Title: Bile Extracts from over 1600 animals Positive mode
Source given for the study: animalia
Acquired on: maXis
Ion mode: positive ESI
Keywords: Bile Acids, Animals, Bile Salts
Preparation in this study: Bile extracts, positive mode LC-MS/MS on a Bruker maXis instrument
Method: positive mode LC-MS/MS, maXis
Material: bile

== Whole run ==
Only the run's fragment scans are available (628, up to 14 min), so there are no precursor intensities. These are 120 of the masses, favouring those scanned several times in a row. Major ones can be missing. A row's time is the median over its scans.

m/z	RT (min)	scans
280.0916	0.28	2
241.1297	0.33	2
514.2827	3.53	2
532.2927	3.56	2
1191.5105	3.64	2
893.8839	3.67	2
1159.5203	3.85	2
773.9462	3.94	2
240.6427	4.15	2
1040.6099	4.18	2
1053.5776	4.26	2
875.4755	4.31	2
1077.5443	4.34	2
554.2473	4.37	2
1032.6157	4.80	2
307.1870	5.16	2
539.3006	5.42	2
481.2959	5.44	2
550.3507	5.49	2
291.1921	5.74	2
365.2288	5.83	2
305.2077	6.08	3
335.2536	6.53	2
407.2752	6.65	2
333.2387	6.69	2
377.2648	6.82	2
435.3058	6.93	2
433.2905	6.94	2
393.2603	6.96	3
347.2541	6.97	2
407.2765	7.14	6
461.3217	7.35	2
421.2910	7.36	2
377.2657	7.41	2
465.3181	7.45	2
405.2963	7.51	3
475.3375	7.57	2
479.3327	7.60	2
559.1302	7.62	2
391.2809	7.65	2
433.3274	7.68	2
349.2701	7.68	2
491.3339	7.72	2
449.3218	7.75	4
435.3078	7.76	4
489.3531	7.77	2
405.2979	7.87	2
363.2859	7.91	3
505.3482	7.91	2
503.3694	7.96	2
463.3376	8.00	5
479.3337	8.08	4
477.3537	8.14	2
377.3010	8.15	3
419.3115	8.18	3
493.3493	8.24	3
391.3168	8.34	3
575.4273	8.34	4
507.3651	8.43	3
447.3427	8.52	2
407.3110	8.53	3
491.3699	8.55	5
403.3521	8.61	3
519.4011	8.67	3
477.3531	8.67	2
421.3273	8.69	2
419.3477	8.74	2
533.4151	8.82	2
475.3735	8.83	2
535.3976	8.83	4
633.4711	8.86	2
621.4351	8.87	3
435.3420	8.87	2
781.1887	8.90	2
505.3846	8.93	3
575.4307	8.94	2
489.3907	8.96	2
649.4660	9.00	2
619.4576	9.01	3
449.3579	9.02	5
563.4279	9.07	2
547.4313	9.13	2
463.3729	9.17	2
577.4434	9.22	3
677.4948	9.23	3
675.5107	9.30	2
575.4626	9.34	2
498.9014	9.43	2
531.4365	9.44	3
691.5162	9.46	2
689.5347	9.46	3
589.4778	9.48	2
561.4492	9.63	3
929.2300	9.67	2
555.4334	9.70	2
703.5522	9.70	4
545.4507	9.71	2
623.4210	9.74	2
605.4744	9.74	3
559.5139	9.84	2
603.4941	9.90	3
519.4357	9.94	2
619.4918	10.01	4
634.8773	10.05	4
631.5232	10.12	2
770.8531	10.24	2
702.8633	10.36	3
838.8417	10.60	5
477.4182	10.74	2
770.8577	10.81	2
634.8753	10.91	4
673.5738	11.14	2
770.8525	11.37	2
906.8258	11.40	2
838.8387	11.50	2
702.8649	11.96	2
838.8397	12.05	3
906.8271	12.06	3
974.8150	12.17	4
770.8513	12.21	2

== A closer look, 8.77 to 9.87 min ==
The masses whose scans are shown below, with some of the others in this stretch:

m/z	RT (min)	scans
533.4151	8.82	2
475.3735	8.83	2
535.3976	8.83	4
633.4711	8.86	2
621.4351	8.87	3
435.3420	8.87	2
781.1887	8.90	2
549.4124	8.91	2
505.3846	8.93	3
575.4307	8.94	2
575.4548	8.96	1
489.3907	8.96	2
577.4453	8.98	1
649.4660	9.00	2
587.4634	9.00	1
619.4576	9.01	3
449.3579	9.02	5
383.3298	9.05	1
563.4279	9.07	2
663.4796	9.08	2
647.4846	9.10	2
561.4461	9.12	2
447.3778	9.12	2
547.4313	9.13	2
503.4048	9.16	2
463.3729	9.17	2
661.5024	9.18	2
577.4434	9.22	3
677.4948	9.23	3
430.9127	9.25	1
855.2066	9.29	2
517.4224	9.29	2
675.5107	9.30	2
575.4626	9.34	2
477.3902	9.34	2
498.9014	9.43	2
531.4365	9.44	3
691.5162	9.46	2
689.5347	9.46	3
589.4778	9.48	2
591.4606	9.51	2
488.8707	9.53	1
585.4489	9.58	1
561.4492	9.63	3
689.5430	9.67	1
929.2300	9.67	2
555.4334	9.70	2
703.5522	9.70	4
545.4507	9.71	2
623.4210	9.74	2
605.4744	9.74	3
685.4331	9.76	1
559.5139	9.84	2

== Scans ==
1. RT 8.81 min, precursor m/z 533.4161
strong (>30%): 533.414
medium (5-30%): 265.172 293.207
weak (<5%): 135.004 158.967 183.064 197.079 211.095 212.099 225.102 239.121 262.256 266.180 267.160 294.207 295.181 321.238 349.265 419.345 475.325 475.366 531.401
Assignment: Tentative composition C31H58NaO5+.
Assigned peaks:
- 533.414 C31H58NaO5+ precursor
- 321.238 C18H34NaO3+
- 293.207 C16H30NaO3+
- 267.160 C15H23O4+
- 211.095 C9H16NaO4+
- 197.079 C8H14NaO4+

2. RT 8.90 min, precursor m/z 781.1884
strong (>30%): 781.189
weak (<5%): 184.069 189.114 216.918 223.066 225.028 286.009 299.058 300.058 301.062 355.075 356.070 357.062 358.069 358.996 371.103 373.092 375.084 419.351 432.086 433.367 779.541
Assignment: Reads as siloxane background ion. A better scan would help confirm this.

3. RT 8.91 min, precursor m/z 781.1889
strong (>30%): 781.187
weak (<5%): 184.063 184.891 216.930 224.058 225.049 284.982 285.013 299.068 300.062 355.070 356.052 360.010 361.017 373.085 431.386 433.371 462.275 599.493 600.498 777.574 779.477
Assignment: Reads as siloxane background ion. A better scan would help confirm this.

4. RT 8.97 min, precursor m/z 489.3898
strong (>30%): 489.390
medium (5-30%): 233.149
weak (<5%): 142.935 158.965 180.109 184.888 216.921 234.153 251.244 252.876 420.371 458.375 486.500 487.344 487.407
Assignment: Tentative composition C29H54NaO4+. This ion alone may not settle the call.

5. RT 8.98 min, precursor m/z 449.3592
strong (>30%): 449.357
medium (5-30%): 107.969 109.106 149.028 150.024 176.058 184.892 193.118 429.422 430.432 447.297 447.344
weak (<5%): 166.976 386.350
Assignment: Tentative composition C26H50NaO4+.

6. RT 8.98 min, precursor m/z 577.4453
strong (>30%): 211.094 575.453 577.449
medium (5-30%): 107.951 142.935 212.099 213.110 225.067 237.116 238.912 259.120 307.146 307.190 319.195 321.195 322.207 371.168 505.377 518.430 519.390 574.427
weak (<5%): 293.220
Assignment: Tentative composition C35H61O6+. A better scan would help confirm this. Much of the strong signal is not assigned to this ion.

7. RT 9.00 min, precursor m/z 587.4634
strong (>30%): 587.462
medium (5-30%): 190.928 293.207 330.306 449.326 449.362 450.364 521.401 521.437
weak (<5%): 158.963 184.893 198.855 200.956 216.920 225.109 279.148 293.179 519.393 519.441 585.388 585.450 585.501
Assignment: Tentative composition C35H64NaO5+. This ion alone may not settle the call.

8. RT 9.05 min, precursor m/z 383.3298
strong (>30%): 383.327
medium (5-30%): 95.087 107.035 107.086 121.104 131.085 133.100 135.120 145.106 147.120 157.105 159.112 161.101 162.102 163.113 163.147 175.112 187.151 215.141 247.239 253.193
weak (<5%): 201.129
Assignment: Small ions: 163.113 C11H15O+, 131.085 C10H11+, 107.086 C8H11+, 95.087 C7H11+.

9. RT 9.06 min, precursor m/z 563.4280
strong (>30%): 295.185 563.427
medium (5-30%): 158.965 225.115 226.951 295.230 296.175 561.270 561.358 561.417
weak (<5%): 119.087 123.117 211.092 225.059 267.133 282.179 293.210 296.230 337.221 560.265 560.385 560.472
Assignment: Small ions: 123.117 C9H15+, 119.087 C9H11+.

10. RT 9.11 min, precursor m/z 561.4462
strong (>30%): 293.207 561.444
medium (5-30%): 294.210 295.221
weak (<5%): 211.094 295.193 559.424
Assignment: Ranked ion formulas (unconfirmed): C30H61N2O7+ 0.12.

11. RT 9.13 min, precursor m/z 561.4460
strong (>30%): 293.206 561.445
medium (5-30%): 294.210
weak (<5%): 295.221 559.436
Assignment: Ranked ion formulas (unconfirmed): C30H61N2O7+ 0.23.

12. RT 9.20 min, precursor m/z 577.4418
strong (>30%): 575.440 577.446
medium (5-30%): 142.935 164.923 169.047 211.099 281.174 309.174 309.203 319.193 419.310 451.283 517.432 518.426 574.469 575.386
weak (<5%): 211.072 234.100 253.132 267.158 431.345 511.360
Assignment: Tentative composition C35H61O6+. A better scan would help confirm this.

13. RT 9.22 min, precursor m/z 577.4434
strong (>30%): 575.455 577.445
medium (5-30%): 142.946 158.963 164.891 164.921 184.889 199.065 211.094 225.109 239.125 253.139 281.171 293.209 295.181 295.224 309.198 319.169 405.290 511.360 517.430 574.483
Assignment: Tentative composition C35H61O6+. A better scan would help confirm this.

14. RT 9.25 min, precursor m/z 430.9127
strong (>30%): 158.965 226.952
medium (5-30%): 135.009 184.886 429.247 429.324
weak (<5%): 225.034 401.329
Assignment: Reads as salt cluster ion.

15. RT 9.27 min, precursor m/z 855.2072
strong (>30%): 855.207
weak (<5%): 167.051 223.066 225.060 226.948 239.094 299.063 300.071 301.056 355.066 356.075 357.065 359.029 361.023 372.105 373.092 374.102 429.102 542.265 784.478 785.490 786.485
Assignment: Tentative composition C42H40NaO18+. A better scan would help confirm this.
Assigned peaks:
- 855.207 C42H40NaO18+ precursor
- 374.102 C19H18O8+•
- 299.063 C9H15O11+
- 239.094 C12H15O5+
- 225.060 C7H13O8+

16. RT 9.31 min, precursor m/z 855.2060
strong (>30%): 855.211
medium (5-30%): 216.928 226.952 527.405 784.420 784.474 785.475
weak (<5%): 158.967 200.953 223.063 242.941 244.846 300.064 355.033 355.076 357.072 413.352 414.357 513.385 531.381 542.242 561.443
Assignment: Tentative composition C42H40NaO18+. A better scan would help confirm this.

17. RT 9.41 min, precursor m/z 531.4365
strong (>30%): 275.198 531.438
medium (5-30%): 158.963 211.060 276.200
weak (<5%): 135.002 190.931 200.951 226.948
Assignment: Likely formula C32H60O4 ([M+Na]+, ion C32H60NaO4+).
Possible structures for C32H60O4 [M+Na]+ (probability):
- 18% 8-hexadecanoyloxyhexadec-9-enoic acid, CCCCCCC=CC(CCCCCCC(=O)O)OC(=O)CCCCCCCCCCCCCCC
- 5% CCCCCCCCCCCCCCCC(=O)OC1(C)CCCC(C)(C)C1CCC(C)CC(=O)OC (in silico)
- 77% something else
Assigned peaks:
- 531.438 C32H60NaO4+ precursor
- 275.198 C16H28NaO2+

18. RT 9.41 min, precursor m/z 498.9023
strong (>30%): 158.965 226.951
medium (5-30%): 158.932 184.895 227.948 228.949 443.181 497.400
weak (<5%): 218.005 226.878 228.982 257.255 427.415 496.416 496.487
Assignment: Reads as salt cluster ion.

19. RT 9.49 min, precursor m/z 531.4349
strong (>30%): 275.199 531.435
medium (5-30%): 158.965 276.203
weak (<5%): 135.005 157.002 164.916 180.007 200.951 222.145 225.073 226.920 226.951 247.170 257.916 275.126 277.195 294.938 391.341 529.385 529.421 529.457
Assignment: Likely formula C32H60O4 ([M+Na]+, ion C32H60NaO4+). A better scan would help confirm this.
Possible structures for C32H60O4 [M+Na]+ (probability):
- 13% 8-hexadecanoyloxyhexadec-9-enoic acid, CCCCCCC=CC(CCCCCCC(=O)O)OC(=O)CCCCCCCCCCCCCCC
- 4% CCCCCCCCCCCCCCCC(=O)OC1(C)CCCC(C)(C)C1CCC(C)CC(=O)OC (in silico)
- 83% something else
Assigned peaks:
- 531.435 C32H60NaO4+ precursor
- 275.199 C16H28NaO2+
- 135.005 C5H4NaO3+

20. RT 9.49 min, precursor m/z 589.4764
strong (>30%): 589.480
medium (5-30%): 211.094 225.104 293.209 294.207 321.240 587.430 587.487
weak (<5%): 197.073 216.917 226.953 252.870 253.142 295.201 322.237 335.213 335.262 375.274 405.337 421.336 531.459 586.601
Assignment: Likely formula C35H66O5 ([M+Na]+, ion C35H66NaO5+). A better scan would help confirm this.
Assigned peaks:
- 589.480 C35H66NaO5+ precursor
- 321.240 C18H34NaO3+
- 211.094 C9H16NaO4+

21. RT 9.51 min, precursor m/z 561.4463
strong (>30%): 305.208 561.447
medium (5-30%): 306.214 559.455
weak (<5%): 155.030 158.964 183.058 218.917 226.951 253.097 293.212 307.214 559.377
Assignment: Tentative composition C33H62NaO5+.
Assigned peaks:
- 561.447 C33H62NaO5+ precursor
- 305.208 C17H30NaO3+
- 293.212 C18H29O3+
- 155.030 C5H8NaO4+

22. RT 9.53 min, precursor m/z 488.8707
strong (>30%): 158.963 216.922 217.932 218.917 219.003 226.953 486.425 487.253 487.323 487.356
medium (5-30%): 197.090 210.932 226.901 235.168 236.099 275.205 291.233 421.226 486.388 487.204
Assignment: Reads as inorganic or metal-containing ion. A better scan would help confirm this.

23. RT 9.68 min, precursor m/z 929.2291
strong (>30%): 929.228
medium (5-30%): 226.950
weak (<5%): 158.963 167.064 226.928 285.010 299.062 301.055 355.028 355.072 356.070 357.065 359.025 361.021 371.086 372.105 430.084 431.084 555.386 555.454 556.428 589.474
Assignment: Reads as siloxane background ion. A better scan would help confirm this.

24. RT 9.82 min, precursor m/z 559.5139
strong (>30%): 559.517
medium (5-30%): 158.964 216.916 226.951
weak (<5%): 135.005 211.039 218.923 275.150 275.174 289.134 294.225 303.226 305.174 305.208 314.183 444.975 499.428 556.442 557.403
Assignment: Reads as inorganic or metal-containing ion. A better scan would help confirm this.

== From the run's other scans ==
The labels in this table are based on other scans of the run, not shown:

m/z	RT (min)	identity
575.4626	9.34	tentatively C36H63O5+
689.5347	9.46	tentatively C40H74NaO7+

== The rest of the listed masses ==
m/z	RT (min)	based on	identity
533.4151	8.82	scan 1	tentatively C31H58NaO5+
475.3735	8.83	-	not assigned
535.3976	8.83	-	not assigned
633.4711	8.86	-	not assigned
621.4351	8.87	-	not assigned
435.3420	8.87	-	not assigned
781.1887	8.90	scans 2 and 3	probably a siloxane background ion
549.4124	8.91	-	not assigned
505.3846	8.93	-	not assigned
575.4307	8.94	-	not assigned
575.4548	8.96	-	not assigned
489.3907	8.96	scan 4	tentatively C29H54NaO4+
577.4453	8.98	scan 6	tentatively C35H61O6+ (the spectrum may be mixed)
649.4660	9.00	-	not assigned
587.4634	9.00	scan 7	tentatively C35H64NaO5+
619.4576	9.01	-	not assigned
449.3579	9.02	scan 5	tentatively C26H50NaO4+
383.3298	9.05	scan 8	not assigned
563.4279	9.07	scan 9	not assigned
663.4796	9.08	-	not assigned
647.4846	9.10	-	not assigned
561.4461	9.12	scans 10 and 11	not assigned
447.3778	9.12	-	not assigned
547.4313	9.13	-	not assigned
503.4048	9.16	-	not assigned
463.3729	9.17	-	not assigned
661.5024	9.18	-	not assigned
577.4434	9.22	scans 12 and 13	tentatively C35H61O6+
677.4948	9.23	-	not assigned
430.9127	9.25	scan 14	probably a salt cluster ion
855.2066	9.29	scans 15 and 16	tentatively C42H40NaO18+
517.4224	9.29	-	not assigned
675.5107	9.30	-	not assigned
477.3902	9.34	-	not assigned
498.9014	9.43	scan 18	probably a salt cluster ion
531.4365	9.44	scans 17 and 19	probably C32H60O4 [M+Na]+
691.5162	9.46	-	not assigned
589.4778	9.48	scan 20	probably C35H66O5 [M+Na]+
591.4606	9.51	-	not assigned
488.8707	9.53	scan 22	probably an inorganic or metal-containing ion
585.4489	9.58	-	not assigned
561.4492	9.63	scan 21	tentatively C33H62NaO5+
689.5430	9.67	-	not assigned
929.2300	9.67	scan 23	probably a siloxane background ion
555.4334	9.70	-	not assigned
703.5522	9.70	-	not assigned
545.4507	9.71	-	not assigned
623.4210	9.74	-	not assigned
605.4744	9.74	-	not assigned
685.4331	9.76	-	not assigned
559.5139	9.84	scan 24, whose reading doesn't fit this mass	not assigned